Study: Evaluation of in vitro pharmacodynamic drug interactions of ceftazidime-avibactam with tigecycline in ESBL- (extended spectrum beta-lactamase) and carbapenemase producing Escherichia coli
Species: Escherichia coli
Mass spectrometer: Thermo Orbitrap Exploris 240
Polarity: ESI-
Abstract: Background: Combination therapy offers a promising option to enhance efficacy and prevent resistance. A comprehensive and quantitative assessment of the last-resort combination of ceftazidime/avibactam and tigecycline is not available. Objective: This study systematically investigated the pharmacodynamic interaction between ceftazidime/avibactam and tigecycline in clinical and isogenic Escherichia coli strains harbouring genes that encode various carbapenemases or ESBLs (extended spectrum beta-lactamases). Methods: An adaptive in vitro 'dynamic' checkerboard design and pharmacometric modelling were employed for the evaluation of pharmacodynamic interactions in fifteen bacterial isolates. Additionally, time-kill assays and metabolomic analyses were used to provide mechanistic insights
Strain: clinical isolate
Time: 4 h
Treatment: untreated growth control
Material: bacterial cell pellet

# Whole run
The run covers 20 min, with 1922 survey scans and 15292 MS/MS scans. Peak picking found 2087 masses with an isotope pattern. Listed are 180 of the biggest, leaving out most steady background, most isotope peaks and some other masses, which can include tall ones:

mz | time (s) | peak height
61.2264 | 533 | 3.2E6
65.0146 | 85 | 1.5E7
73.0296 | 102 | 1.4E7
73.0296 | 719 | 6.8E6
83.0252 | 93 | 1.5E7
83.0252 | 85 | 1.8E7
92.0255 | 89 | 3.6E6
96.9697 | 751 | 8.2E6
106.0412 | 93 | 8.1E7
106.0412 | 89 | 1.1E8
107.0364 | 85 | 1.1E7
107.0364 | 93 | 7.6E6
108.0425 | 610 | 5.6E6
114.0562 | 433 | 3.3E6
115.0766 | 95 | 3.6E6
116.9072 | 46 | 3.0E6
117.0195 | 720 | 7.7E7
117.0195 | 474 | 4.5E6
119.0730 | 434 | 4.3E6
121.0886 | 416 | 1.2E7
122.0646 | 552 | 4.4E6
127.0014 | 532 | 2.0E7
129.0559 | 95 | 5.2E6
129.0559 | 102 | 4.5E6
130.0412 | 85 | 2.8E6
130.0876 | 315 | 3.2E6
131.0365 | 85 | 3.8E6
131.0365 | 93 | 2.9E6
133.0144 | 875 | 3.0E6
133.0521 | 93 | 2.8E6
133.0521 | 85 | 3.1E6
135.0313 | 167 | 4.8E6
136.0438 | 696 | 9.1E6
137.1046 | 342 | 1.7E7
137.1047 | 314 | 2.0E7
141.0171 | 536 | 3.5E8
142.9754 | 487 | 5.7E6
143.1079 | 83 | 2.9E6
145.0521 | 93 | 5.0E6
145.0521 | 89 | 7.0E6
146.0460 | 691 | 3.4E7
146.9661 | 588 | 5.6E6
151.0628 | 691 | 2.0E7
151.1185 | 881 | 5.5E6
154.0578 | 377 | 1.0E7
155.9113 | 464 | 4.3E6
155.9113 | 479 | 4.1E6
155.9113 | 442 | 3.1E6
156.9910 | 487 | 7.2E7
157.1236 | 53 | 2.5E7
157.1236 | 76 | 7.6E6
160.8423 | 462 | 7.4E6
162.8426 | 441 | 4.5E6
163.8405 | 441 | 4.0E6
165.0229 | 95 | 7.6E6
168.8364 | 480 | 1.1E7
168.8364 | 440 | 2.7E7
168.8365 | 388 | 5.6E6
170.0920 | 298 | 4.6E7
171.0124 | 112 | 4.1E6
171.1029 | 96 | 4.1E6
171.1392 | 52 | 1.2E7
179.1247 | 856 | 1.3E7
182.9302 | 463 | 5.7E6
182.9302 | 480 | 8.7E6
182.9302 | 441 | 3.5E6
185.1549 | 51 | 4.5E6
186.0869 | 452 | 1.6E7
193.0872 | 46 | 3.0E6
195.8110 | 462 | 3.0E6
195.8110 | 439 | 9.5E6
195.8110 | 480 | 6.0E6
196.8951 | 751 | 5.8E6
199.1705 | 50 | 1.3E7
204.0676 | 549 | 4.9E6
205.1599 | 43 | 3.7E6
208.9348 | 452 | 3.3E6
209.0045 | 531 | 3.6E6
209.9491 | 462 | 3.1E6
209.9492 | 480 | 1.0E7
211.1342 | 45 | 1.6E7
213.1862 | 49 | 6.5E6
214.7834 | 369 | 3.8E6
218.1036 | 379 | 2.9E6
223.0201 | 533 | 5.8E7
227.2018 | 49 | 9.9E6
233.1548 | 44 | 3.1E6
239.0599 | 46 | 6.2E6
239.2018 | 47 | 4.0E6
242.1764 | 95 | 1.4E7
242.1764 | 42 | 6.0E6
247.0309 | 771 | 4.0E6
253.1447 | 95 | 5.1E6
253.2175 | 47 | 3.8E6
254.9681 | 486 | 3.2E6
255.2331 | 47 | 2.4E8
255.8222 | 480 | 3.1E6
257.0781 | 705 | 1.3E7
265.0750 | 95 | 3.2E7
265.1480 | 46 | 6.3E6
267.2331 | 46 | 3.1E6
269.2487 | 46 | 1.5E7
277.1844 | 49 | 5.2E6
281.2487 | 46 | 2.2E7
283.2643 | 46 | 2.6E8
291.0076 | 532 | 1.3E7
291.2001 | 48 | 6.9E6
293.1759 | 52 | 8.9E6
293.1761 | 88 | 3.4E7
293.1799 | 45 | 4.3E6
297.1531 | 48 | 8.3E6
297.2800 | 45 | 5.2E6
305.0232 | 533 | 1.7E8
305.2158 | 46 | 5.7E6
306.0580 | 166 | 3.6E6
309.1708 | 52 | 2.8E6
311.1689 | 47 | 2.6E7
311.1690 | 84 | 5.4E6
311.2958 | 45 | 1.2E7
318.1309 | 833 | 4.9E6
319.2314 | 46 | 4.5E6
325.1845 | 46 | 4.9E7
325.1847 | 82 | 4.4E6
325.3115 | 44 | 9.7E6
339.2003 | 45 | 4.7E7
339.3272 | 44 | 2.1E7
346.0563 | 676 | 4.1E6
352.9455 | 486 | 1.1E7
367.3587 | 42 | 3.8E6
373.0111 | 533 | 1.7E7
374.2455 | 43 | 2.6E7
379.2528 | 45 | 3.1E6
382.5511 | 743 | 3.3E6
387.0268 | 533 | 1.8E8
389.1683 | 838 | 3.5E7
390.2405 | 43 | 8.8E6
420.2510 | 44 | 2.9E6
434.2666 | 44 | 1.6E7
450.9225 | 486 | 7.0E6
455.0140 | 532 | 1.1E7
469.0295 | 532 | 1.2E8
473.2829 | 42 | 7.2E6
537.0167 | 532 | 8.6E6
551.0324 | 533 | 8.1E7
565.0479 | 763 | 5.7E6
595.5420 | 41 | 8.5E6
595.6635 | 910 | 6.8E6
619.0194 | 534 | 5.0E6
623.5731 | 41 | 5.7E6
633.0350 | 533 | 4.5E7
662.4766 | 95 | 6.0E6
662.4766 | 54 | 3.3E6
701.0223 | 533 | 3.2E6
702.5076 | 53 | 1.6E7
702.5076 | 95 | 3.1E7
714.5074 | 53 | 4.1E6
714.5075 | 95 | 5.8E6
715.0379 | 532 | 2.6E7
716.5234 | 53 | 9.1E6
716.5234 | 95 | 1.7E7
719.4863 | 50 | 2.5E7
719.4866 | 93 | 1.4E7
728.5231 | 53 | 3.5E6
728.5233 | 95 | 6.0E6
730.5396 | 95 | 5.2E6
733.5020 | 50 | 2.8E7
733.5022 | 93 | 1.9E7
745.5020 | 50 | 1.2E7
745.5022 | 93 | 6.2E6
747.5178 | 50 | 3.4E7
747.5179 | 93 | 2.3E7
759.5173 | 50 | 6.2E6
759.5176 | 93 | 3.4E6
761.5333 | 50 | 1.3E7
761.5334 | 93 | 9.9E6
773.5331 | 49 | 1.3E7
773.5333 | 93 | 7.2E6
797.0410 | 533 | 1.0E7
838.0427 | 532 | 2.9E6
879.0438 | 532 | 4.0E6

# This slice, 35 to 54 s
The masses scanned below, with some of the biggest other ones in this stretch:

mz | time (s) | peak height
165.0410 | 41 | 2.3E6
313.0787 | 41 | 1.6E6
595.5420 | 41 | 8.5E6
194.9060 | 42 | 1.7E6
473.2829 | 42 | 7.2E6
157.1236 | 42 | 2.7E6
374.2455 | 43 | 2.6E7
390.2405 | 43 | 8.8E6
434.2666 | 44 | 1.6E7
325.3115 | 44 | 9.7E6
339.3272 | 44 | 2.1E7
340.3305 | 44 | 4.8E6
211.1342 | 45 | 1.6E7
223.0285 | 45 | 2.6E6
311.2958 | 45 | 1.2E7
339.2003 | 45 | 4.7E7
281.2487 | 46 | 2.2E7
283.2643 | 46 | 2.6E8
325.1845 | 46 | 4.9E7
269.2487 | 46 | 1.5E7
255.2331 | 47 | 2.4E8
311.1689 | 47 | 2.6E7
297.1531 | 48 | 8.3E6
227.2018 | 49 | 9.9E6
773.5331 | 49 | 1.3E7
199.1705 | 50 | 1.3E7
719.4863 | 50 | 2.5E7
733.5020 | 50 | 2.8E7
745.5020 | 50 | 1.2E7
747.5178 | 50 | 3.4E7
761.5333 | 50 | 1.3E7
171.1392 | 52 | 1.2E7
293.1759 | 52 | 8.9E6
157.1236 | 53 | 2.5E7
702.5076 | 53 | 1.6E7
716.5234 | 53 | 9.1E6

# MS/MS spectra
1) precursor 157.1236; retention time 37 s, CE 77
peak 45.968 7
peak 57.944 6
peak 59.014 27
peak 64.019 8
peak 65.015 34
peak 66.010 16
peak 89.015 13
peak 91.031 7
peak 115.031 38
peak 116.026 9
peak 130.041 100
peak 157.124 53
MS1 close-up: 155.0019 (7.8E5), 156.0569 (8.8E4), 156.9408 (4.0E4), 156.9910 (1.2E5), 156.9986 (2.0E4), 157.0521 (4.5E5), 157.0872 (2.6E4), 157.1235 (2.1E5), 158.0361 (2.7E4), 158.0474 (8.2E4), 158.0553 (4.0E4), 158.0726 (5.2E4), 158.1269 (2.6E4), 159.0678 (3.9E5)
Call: Ion C9H17O2-, likely [M-H]- of C9H18O2; structure open. Some main peaks are unassigned, so the spectrum may be mixed. The spectrum may be mixed.

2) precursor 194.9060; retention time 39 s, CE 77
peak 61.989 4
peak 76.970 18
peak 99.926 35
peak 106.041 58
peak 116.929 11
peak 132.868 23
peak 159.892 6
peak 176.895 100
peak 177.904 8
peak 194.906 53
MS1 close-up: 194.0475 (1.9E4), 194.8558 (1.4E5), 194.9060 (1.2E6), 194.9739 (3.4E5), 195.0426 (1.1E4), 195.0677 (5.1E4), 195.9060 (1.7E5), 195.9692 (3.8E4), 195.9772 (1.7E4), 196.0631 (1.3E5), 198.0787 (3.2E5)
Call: Reads as inorganic or metal-containing ion.

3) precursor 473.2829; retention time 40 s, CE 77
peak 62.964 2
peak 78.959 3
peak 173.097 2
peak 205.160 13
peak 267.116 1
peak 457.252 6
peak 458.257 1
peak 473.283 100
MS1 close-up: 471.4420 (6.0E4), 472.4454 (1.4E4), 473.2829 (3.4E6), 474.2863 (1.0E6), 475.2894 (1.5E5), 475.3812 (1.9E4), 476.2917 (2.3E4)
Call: Ion C28H42O4P-, likely [M-H]- of C28H43O4P; structure open.
Candidates for C28H43O4P [M-H]-, with the chance of each: bis(2,4-ditert-butylphenyl) hydrogen phosphate, CC(C)(C)c1ccc(OP(=O)(O)Oc2ccc(C(C)(C)C)cc2C(C)(C)C)c(C(C)(C)C)c1: 46%; bis(3,5-ditert-butyl-4-hydroxyphenyl)phosphinic acid, CC(C)(C)c1cc(P(=O)(O)c2cc(C(C)(C)C)c(O)c(C(C)(C)C)c2)cc(C(C)(C)C)c1O: 9%; CC(C)(C)CC(C)(C)c1ccc(OP(=O)(O)Oc2ccc(C(C)(C)CC(C)(C)C)cc2)cc1: 6%; bis(3,5-ditert-butylphenyl) hydrogen phosphate, CC(C)(C)c1cc(OP(=O)(O)Oc2cc(C(C)(C)C)cc(C(C)(C)C)c2)cc(C(C)(C)C)c1: 3%; other: 36%
Peak formulas, by exact mass: 473.283 precursor; 457.252 C27H38O4P- loss of CH4; 267.116 C14H20O3P-; 205.160 C14H21O-; 173.097 C12H13O-; 78.959 O3P-

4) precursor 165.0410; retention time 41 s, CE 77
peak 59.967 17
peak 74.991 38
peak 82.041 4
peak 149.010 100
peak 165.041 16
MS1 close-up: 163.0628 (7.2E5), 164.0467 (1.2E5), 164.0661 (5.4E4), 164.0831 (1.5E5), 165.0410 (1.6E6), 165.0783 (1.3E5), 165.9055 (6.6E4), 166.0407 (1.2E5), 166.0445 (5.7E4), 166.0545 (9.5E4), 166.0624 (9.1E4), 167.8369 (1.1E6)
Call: Candidate ion formulas, none certain: C6H13OS2-, score 0.52. Top candidate: [M-H]- of C6H14OS2. Under C6H13OS2-: assigned product ions: 149.010 C5H9OS2-, 74.991 C2H3OS-. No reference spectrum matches.

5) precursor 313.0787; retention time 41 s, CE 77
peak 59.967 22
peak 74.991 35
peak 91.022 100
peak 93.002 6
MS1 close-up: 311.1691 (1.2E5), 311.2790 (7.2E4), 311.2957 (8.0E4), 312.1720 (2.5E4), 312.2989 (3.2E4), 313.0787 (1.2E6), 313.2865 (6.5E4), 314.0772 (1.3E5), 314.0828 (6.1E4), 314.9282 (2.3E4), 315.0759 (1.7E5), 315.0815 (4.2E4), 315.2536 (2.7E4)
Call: Candidate ion formulas, none certain: C11H21O6S2-, score 0.90. Top candidate: [M-H]- of C11H22O6S2. Under C11H21O6S2-: fragment formulas: 93.002 C2H5O2S-, 91.022 C3H7OS-, 74.991 C2H3OS-. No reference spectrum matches.

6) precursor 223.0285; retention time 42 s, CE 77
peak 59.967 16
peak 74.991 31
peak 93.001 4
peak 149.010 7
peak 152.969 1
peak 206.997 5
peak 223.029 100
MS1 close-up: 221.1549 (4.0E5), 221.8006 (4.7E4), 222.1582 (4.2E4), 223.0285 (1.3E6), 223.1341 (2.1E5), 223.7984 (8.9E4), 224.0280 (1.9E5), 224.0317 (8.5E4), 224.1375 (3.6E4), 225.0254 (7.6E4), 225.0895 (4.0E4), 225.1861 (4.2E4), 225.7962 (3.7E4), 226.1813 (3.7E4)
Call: Candidate ion formulas, none certain: C7H11O6S-, score 0.80. Top candidate: [M-H]- of C7H12O6S. Under C7H11O6S-: fragment formulas: 206.997 C6H7O6S-, 149.010 C4H5O6-, 93.001 C2H5O2S-, 74.991 C2H3OS-. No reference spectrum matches.

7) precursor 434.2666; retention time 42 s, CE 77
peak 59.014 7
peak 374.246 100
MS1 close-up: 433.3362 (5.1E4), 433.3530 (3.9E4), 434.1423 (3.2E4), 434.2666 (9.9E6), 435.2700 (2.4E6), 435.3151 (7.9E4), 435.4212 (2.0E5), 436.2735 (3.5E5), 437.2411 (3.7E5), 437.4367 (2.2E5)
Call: Ion C23H36N3O5-, likely [M+CH3COO]- of C21H33N3O3; structure open. Class: Benzene and substituted derivatives.
Candidates for C21H33N3O3 [M+CH3COO]-, with the chance of each: CC(C)(C)C(=O)Nc1cc(NC(=O)C(C)(C)C)cc(NC(=O)C(C)(C)C)c1: 49%; N-[3,5-bis(3-methylbutanoylamino)phenyl]-3-methylbutanamide, CC(C)CC(=O)Nc1cc(NC(=O)CC(C)C)cc(NC(=O)CC(C)C)c1: 4%; other: 47%
Peak formulas, by exact mass: 374.246 C21H32N3O3- loss of C2H4O2; 59.014 C2H3O2-

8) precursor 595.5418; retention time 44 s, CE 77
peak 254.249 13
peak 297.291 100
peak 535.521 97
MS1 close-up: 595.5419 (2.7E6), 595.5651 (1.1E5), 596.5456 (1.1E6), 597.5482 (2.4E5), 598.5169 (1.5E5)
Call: The ion is C36H71N2O4-. Class: Fatty Acyls.
Peak formulas, by exact mass: 535.521 C34H67N2O2- loss of C2H4O2; 297.291 C18H37N2O-; 254.249 C16H32NO-

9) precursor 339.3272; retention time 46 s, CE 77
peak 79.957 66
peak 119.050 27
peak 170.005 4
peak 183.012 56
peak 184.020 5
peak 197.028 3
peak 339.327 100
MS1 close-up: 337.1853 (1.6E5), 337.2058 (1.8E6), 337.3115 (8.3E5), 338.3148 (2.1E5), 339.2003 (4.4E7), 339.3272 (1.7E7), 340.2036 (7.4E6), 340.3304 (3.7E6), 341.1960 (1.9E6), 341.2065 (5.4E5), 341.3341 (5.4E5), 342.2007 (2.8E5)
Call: Best ion formula, uncertain: C22H43O2-. The spectrum may be mixed.

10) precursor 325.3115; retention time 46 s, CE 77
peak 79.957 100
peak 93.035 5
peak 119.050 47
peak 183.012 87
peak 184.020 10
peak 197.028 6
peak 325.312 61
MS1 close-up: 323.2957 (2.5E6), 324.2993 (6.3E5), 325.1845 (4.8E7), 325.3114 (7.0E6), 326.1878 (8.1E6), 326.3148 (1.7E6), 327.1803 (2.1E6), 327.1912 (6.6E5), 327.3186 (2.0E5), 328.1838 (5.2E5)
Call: Best ion formula, uncertain: C21H41O2-. The spectrum may be mixed.

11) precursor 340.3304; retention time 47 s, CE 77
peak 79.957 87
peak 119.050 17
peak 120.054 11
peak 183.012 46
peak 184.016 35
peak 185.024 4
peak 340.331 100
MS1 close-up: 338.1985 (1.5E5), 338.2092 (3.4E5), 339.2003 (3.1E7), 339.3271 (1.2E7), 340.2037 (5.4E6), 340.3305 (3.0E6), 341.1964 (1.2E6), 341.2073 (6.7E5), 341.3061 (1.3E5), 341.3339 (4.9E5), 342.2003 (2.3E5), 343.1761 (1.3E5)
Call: Best ion formula, uncertain: C22H43O2-. What was isolated is the M+1 isotope of that ion. The spectrum may be mixed.

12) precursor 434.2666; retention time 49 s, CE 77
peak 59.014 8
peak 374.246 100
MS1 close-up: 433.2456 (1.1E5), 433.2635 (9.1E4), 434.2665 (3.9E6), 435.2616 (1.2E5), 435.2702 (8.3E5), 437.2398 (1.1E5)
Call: Ion C23H36N3O5-, likely [M+CH3COO]- of C21H33N3O3; structure open.
Candidates for C21H33N3O3 [M+CH3COO]-, with the chance of each: CC(C)(C)C(=O)Nc1cc(NC(=O)C(C)(C)C)cc(NC(=O)C(C)(C)C)c1: 49%; N-[3,5-bis(3-methylbutanoylamino)phenyl]-3-methylbutanamide, CC(C)CC(=O)Nc1cc(NC(=O)CC(C)C)cc(NC(=O)CC(C)C)c1: 4%; other: 47%
Peak formulas, by exact mass: 374.246 C21H32N3O3- loss of C2H4O2; 59.014 C2H3O2-

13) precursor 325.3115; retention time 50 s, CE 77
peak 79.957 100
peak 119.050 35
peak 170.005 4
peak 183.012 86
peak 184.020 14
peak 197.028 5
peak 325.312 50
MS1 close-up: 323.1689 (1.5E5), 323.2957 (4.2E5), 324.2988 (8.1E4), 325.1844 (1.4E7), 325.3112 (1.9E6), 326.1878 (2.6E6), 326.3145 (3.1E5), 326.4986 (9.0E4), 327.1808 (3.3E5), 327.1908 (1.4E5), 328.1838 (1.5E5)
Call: Best ion formula, uncertain: C21H41O2-. The spectrum may be mixed.

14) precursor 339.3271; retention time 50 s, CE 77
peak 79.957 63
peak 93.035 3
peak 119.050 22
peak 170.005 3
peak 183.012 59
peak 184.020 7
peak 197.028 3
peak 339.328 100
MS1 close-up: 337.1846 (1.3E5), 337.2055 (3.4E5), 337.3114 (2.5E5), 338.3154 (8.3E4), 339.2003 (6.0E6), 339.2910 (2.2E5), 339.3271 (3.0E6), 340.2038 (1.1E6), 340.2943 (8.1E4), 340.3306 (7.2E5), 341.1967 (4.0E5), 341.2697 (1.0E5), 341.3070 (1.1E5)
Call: Best ion formula, uncertain: C22H43O2-. The spectrum may be mixed.

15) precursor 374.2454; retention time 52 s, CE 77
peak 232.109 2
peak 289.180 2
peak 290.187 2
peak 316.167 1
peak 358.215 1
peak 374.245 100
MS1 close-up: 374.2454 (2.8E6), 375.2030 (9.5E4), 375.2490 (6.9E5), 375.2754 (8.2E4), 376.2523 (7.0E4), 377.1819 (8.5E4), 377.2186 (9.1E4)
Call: Appears at about the same time as scan 7, and together they fit one molecule, C21H33N3O3, as [M+CH3COO]- there and [M-H]- here. Tentatively CC(C)(C)C(=O)Nc1cc(NC(=O)C(C)(C)C)cc(NC(=O)C(C)(C)C)c1 (C21H33N3O3, [M-H]-). Class: Benzene and substituted derivatives.
Candidates for C21H33N3O3 [M-H]-, with the chance of each: CC(C)(C)C(=O)Nc1cc(NC(=O)C(C)(C)C)cc(NC(=O)C(C)(C)C)c1: 65%; CC(C)(C)C(=O)Nc1ccc(NC(=O)C(C)(C)C)c(NC(=O)C(C)(C)C)c1: 3%; other: 32%
Peak formulas, by exact mass: 374.245 precursor; 316.167 C17H22N3O3- loss of C4H10; 290.187 C16H24N3O2- loss of C5H8O; 289.180 C16H23N3O2-•; 232.109 C12H14N3O2- loss of C9H18O

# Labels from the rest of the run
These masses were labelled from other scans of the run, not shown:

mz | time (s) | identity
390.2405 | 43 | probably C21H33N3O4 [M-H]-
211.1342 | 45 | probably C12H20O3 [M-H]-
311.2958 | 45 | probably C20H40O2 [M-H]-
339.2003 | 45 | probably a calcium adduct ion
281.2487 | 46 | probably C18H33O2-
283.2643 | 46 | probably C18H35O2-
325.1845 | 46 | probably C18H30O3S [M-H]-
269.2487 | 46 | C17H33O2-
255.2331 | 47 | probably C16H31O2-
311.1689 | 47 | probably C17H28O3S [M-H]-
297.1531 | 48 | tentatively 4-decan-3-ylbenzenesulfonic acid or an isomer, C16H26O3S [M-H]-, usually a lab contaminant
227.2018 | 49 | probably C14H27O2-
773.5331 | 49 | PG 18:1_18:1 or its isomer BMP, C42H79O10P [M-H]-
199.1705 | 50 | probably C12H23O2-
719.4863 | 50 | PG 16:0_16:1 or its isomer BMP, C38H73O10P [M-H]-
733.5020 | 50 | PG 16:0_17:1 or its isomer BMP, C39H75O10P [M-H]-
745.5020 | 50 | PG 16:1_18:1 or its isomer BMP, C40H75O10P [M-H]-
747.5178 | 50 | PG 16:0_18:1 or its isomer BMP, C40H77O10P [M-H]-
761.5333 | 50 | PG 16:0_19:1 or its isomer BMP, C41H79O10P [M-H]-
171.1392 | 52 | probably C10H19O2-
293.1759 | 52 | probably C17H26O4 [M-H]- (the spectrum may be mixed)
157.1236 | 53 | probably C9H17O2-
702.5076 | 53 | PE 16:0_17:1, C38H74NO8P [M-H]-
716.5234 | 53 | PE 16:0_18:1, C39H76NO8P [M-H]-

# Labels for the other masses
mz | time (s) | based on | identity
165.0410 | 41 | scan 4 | unlabelled
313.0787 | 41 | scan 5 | unlabelled
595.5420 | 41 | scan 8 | C36H71N2O4-
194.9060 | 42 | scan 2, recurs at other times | probably an inorganic or metal-containing ion (perhaps background, or a peak's tail)
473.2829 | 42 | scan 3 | probably C28H43O4P [M-H]-
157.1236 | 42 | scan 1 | probably C9H18O2 [M-H]- (the spectrum may be mixed)
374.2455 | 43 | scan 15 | tentatively CC(C)(C)C(=O)Nc1cc(NC(=O)C(C)(C)C)cc(NC(=O)C(C)(C)C)c1, C21H33N3O3 [M-H]-, usually a lab contaminant
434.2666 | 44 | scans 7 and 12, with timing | probably [M+CH3COO]- of the molecule that gives 374.2455 (C21H33N3O3), usually a lab contaminant
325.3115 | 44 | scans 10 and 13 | tentatively C21H41O2- (the spectrum may be mixed)
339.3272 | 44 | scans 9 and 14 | tentatively C22H43O2- (the spectrum may be mixed)
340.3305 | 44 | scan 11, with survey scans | probably an isotope peak of 339.3272
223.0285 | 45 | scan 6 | unlabelled

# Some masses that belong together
- At 43 s, 2 masses probably come from one molecule, tentatively CC(C)(C)C(=O)Nc1cc(NC(=O)C(C)(C)C)cc(NC(=O)C(C)(C)C)c1 (C21H33N3O3), usually a lab contaminant: 374.2455 [M-H]- and 434.2666 [M+CH3COO]-.